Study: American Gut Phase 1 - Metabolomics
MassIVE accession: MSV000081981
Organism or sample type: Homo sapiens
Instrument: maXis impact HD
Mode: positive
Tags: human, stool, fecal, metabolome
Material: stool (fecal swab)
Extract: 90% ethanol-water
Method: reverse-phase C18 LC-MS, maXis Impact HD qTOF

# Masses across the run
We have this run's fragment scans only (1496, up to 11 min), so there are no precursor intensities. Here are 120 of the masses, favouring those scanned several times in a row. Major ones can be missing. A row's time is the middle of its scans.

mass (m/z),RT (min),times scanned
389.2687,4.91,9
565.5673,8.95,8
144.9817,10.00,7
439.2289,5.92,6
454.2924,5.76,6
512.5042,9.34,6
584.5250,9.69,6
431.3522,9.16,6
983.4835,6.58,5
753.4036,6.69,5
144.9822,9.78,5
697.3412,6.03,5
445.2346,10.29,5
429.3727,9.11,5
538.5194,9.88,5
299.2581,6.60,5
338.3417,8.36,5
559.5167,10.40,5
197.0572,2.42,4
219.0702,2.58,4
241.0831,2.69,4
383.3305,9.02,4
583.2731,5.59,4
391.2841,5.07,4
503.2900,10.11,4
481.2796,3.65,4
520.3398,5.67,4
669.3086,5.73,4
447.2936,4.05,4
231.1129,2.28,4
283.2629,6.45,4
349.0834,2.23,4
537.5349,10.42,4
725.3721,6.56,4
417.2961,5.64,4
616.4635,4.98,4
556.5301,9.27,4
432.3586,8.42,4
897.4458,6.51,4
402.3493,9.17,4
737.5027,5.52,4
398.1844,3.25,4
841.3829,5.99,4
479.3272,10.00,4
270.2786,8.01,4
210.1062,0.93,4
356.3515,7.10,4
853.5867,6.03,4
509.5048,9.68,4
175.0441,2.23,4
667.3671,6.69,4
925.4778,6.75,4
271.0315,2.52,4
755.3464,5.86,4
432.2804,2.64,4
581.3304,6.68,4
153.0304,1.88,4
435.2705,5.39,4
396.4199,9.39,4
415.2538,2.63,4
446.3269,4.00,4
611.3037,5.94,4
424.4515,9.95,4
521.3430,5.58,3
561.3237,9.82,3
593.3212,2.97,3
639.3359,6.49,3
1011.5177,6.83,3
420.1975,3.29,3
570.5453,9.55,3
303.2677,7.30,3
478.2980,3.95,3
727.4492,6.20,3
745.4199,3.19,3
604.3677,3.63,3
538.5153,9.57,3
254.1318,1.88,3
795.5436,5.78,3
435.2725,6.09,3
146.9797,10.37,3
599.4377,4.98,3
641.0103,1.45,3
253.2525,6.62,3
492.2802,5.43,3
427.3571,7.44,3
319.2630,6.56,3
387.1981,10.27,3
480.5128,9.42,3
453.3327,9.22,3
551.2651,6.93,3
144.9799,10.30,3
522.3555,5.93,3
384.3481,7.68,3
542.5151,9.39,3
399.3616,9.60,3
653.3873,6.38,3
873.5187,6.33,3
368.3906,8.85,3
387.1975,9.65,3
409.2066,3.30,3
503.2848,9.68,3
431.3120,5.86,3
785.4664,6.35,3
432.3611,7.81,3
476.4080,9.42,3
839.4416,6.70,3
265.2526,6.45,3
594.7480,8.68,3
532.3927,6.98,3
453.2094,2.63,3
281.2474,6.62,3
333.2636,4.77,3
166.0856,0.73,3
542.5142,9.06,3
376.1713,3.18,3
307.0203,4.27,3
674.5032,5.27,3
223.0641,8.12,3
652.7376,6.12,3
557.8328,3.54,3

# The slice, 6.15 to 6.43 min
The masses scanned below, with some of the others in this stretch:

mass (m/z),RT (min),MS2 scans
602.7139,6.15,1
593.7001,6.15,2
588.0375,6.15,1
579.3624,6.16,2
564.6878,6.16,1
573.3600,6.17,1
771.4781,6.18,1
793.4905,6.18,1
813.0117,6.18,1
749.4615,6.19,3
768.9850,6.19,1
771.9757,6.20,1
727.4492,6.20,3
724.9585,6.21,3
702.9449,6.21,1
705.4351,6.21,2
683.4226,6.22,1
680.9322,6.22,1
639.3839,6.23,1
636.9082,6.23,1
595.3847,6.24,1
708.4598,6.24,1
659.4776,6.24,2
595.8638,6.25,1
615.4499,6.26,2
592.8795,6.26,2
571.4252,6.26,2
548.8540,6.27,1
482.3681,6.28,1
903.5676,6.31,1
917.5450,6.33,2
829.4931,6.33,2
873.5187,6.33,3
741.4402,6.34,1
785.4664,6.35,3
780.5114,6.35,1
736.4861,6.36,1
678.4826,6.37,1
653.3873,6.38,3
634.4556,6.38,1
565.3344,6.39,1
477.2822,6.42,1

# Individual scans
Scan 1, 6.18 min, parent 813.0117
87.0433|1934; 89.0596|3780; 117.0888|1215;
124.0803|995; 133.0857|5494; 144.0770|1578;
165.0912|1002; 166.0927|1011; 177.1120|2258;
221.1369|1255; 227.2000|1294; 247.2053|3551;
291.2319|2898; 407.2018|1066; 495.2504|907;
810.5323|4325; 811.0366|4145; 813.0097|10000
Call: By mass alone: 89.0596 C4H9O2+, 87.0433 C4H7O2+. Possible markers: 89.0596 (polyethylene glycol unit).

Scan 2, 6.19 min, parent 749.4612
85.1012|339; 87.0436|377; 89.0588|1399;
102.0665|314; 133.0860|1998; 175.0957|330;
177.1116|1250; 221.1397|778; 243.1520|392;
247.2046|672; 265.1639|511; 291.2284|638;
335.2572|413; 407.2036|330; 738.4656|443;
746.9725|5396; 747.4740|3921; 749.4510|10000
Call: By mass alone: 133.0860 C6H13O3+, 89.0588 C4H9O2+, 87.0436 C4H7O2+, 85.1012 C6H13+. Possible markers: 133.0860 (polyethylene glycol unit), 89.0588 (polyethylene glycol unit).

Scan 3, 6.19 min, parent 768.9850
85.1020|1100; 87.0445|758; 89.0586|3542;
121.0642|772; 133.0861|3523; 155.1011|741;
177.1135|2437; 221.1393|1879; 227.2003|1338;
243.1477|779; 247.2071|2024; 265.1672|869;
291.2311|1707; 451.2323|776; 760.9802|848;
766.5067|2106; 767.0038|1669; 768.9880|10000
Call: By mass alone: 133.0861 C6H13O3+, 89.0586 C4H9O2+, 87.0445 C4H7O2+, 85.1020 C6H13+. Possible markers: 133.0861 (polyethylene glycol unit), 89.0586 (polyethylene glycol unit).

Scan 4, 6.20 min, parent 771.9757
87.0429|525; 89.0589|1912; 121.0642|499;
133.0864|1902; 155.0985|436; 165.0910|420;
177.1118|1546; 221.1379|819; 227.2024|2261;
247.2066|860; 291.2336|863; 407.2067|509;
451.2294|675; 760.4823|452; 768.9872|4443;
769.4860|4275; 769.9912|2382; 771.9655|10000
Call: By mass alone: 133.0864 C6H13O3+, 89.0589 C4H9O2+, 87.0429 C4H7O2+. Possible markers: 133.0864 (polyethylene glycol unit), 89.0589 (polyethylene glycol unit).

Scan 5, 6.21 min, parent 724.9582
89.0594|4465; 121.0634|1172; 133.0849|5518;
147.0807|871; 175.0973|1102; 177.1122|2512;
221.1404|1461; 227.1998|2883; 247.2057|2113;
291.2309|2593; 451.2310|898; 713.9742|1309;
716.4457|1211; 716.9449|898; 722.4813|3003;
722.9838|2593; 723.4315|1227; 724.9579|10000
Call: By mass alone: 89.0594 C4H9O2+. Possible markers: 89.0594 (polyethylene glycol unit).

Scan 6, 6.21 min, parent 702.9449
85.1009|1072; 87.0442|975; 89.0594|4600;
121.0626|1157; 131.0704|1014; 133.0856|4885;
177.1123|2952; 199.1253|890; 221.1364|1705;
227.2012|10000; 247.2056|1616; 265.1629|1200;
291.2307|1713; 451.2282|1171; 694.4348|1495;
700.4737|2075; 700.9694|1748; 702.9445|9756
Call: By mass alone: 131.0704 C6H11O3+, 89.0594 C4H9O2+, 87.0442 C4H7O2+, 85.1009 C6H13+. Possible markers: 89.0594 (polyethylene glycol unit).

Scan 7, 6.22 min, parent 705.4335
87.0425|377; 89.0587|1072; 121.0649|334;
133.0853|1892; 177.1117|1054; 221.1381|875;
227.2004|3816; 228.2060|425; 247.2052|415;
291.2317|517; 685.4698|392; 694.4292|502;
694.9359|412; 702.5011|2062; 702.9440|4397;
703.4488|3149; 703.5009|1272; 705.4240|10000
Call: By mass alone: 121.0649 C8H9O+, 89.0587 C4H9O2+. Possible markers: 89.0587 (polyethylene glycol unit).

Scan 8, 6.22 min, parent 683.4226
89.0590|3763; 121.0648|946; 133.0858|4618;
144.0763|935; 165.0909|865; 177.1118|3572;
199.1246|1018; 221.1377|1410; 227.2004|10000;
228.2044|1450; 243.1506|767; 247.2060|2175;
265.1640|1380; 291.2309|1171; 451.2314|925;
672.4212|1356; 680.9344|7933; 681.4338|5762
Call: By mass alone: 144.0763 C5H10N3O2+, 121.0648 C8H9O+, 89.0590 C4H9O2+. Possible markers: 89.0590 (polyethylene glycol unit).

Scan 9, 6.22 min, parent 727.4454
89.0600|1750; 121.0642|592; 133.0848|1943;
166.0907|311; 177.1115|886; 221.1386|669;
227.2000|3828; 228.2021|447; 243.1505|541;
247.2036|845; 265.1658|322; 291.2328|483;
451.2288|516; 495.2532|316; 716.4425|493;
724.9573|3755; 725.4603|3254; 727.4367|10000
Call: By mass alone: 89.0600 C4H9O2+. Possible markers: 89.0600 (polyethylene glycol unit).

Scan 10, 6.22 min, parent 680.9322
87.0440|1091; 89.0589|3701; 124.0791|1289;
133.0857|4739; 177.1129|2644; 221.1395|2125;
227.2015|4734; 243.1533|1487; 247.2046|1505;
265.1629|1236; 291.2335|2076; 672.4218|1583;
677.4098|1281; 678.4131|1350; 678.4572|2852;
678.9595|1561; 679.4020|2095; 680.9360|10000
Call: By mass alone: 89.0589 C4H9O2+, 87.0440 C4H7O2+. Possible markers: 89.0589 (polyethylene glycol unit).

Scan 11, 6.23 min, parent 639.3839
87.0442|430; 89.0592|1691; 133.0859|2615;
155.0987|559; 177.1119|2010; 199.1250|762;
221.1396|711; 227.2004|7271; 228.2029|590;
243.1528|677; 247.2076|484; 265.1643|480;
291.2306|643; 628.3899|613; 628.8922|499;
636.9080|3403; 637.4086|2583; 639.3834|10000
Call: By mass alone: 133.0859 C6H13O3+, 89.0592 C4H9O2+, 87.0442 C4H7O2+. Possible markers: 133.0859 (polyethylene glycol unit), 89.0592 (polyethylene glycol unit).

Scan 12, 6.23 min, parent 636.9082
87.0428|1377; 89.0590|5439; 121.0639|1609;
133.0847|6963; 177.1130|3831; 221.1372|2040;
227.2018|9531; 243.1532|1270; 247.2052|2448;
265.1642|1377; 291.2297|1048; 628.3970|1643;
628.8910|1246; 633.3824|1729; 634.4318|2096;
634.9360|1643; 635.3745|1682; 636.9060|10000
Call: By mass alone: 89.0590 C4H9O2+. Possible markers: 89.0590 (polyethylene glycol unit).

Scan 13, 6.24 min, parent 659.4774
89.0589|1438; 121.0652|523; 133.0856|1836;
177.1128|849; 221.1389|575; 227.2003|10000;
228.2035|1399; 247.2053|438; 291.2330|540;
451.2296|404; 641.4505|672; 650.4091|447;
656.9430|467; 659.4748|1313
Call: By mass alone: 121.0652 C8H9O+, 89.0589 C4H9O2+.

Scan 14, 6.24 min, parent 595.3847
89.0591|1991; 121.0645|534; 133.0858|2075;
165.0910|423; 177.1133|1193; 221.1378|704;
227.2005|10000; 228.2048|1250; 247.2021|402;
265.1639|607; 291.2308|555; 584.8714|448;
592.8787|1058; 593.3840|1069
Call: Ion formula probably C31H56NaO9+. A better scan would help confirm this. Confidence 0.68.
Possible structures for C31H56O9 [M+Na]+ (probability):
CCCCCCCCCc1ccc(OCCOCCOCCOCCOCCOCCOCCOCCO)cc1 (0.19)
CCCCCCC(C)(C)c1ccc(OCCOCCOCCOCCOCCOCCOCCOCCO)cc1 (0.11)
something else (0.70)
Peak formulas, by exact mass:
121.0645 C8H9O+
165.0910 C10H13O2+
227.2005 C14H27O2+
247.2021 C15H28NaO+
265.1639 C12H25O6+
291.2308 C19H31O2+

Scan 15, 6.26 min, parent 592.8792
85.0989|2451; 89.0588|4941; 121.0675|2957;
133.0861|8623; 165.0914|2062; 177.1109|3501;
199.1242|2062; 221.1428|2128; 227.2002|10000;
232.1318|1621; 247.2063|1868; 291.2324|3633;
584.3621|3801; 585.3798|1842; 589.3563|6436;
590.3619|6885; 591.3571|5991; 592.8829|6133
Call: By mass alone: 133.0861 C6H13O3+, 89.0588 C4H9O2+. Possible markers: 133.0861 (polyethylene glycol unit), 89.0588 (polyethylene glycol unit).

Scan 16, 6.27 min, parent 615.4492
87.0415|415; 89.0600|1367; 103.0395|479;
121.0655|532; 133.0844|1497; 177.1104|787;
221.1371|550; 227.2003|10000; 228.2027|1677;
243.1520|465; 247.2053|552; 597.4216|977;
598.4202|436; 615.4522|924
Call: By mass alone: 121.0655 C8H9O+, 89.0600 C4H9O2+.

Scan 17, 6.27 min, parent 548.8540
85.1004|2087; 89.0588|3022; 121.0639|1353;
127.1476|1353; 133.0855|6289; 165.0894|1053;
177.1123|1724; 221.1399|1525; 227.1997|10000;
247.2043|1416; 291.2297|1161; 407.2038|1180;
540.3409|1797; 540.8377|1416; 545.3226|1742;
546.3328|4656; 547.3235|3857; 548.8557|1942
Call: By mass alone: 127.1476 C9H19+, 89.0588 C4H9O2+, 85.1004 C6H13+. Possible markers: 89.0588 (polyethylene glycol unit).

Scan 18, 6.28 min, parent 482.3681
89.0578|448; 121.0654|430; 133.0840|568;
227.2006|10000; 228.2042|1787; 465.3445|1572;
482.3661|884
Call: Ion formula probably C24H52NO8+. This spectrum alone may not be enough to confirm it. Confidence 0.65.
Possible structures for C24H48O8 [M+NH4]+ (probability):
3,6,9,12,15,18-Hexaoxatriacontanoic acid, CCCCCCCCCCCCOCCOCCOCCOCCOCCOCC(=O)O (0.10)
CCCCCCCCCCCCOC(=O)COCCOCCOCCOCCOCCO (in silico) (0.05)
something else (0.85)
Peak formulas, by exact mass:
121.0654 C8H9O+
227.2006 C14H27O2+
482.3661 precursor

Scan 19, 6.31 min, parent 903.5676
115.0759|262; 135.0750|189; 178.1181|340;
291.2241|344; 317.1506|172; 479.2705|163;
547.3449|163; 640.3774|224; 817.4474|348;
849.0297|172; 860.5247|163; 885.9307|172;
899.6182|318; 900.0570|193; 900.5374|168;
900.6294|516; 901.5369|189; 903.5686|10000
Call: Ion formula probably C45H84NaO16+. Another ion of the same compound would help confirm this.

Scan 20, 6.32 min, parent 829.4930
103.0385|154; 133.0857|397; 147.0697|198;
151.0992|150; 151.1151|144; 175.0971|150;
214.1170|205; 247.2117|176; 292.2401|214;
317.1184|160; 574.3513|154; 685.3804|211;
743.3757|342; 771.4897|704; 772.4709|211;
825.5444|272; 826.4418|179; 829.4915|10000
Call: By mass alone: 103.0385 C4H7O3+.

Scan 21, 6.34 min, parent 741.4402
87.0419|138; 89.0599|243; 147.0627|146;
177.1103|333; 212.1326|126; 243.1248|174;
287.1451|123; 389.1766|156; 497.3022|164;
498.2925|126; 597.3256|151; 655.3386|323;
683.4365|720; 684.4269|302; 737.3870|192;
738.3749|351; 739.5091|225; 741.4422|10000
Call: Ion formula probably C37H66NaO13+. Another ion of the same compound would help confirm this.

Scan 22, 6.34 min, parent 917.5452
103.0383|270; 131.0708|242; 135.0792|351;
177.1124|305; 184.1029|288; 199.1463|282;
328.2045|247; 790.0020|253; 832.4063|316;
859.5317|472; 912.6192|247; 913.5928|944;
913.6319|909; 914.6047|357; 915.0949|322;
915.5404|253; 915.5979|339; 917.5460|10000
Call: By mass alone: 131.0708 C6H11O3+, 103.0383 C4H7O3+.

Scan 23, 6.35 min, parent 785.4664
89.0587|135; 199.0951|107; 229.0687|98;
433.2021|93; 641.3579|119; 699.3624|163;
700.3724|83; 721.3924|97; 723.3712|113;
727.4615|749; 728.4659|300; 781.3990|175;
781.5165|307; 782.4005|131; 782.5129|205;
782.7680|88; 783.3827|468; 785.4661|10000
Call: By mass alone: 89.0587 C4H9O2+. Possible markers: 89.0587 (polyethylene glycol unit).

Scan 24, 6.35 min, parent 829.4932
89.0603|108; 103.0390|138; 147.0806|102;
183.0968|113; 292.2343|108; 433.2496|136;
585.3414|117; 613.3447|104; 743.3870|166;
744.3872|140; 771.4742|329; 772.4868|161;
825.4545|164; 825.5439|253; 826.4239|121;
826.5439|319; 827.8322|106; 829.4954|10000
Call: By mass alone: 103.0390 C4H7O3+, 89.0603 C4H9O2+. Possible markers: 89.0603 (polyethylene glycol unit).

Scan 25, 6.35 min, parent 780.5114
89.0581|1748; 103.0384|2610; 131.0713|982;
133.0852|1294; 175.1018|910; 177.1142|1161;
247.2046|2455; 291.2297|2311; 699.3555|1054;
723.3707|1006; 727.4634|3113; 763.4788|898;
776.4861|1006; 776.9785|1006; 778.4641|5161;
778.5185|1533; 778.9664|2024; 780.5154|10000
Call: By mass alone: 103.0384 C4H7O3+.

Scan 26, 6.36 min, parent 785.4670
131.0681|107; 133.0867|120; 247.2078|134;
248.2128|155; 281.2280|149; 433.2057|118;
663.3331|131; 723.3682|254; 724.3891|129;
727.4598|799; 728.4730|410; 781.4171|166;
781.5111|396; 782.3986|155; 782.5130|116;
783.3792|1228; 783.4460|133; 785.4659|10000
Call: Unassigned.

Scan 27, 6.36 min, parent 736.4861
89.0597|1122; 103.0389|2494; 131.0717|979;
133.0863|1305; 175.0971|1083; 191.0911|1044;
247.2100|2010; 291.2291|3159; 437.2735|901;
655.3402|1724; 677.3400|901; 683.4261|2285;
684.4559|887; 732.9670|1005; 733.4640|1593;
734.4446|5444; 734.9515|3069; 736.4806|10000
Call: Ion formula probably C37H70NO13+. A better scan would help confirm this.

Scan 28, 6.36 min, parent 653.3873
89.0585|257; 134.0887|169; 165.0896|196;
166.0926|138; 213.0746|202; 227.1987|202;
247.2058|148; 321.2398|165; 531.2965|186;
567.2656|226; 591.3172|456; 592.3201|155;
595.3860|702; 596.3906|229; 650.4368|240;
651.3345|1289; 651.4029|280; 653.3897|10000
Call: Ion formula probably C33H58NaO11+. Another ion of the same compound would help confirm this.

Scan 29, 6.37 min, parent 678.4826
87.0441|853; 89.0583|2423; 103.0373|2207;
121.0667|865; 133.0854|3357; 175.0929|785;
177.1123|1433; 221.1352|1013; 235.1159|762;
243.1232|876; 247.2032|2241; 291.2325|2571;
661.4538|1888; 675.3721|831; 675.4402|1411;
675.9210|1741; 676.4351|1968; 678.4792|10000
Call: Ion formula probably C35H68NO11+. A better scan would help confirm this.

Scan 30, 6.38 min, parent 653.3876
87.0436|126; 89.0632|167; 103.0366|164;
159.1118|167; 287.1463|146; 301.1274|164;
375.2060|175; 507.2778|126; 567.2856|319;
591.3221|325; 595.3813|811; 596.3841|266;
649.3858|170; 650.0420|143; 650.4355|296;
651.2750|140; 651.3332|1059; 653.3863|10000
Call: Ion formula probably C33H58NaO11+. Another ion of the same compound would help confirm this.

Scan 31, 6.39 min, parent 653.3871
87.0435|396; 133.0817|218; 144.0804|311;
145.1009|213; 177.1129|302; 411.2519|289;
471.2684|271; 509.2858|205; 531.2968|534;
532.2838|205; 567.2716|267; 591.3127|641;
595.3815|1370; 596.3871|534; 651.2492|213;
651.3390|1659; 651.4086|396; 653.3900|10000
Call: Ion formula probably C33H58NaO11+. Another ion of the same compound would help confirm this.

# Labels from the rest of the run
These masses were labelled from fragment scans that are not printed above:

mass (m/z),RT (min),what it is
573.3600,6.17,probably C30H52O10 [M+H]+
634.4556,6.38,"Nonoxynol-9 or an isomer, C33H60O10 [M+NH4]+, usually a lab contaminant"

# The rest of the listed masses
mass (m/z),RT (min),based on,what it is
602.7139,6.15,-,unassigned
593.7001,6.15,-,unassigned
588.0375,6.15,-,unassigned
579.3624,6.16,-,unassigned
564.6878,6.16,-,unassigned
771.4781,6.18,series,"likely a PEG-type polymer or detergent, one of a series with steps of C2H4O"
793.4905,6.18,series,"likely a PEG-type polymer or detergent, one of a series with steps of C2H4O"
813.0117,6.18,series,"likely a PEG-type polymer or detergent, one of a series with steps of C2H4O"
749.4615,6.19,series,"likely a PEG-type polymer or detergent, one of a series with steps of C2H4O"
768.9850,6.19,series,"likely a PEG-type polymer or detergent, one of a series with steps of C2H4O"
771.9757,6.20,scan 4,unassigned
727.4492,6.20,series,"likely a PEG-type polymer or detergent, one of a series with steps of C2H4O"
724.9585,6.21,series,"likely a PEG-type polymer or detergent, one of a series with steps of C2H4O"
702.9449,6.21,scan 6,unassigned
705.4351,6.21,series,"likely a PEG-type polymer or detergent, one of a series with steps of C2H4O"
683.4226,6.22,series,"likely a PEG-type polymer or detergent, one of a series with steps of C2H4O"
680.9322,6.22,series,"likely a PEG-type polymer or detergent, one of a series with steps of C2H4O"
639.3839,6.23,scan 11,unassigned
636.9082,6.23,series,"likely a PEG-type polymer or detergent, one of a series with steps of C2H4O"
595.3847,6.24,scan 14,tentatively C31H56NaO9+
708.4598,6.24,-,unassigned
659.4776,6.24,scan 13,unassigned
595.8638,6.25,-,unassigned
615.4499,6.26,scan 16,unassigned
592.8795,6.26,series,"likely a PEG-type polymer or detergent, one of a series with steps of C2H4O"
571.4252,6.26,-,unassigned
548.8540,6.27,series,"likely a PEG-type polymer or detergent, one of a series with steps of C2H4O"
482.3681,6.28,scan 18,tentatively C24H52NO8+
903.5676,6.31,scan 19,tentatively C45H84NaO16+
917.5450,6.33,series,"likely a PEG-type polymer or detergent, one of a series with steps of C2H4O"
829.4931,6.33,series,"likely a PEG-type polymer or detergent, one of a series with steps of C2H4O"
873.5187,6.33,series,"likely a PEG-type polymer or detergent, one of a series with steps of C2H4O"
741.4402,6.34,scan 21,"tentatively C37H66NaO13+, in a PEG-type series, so probably a contaminant"
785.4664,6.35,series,"likely a PEG-type polymer or detergent, one of a series with steps of C2H4O"
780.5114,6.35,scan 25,unassigned
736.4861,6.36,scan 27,tentatively C37H70NO13+
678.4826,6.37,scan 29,tentatively C35H68NO11+
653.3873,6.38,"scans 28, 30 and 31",tentatively C33H58NaO11+
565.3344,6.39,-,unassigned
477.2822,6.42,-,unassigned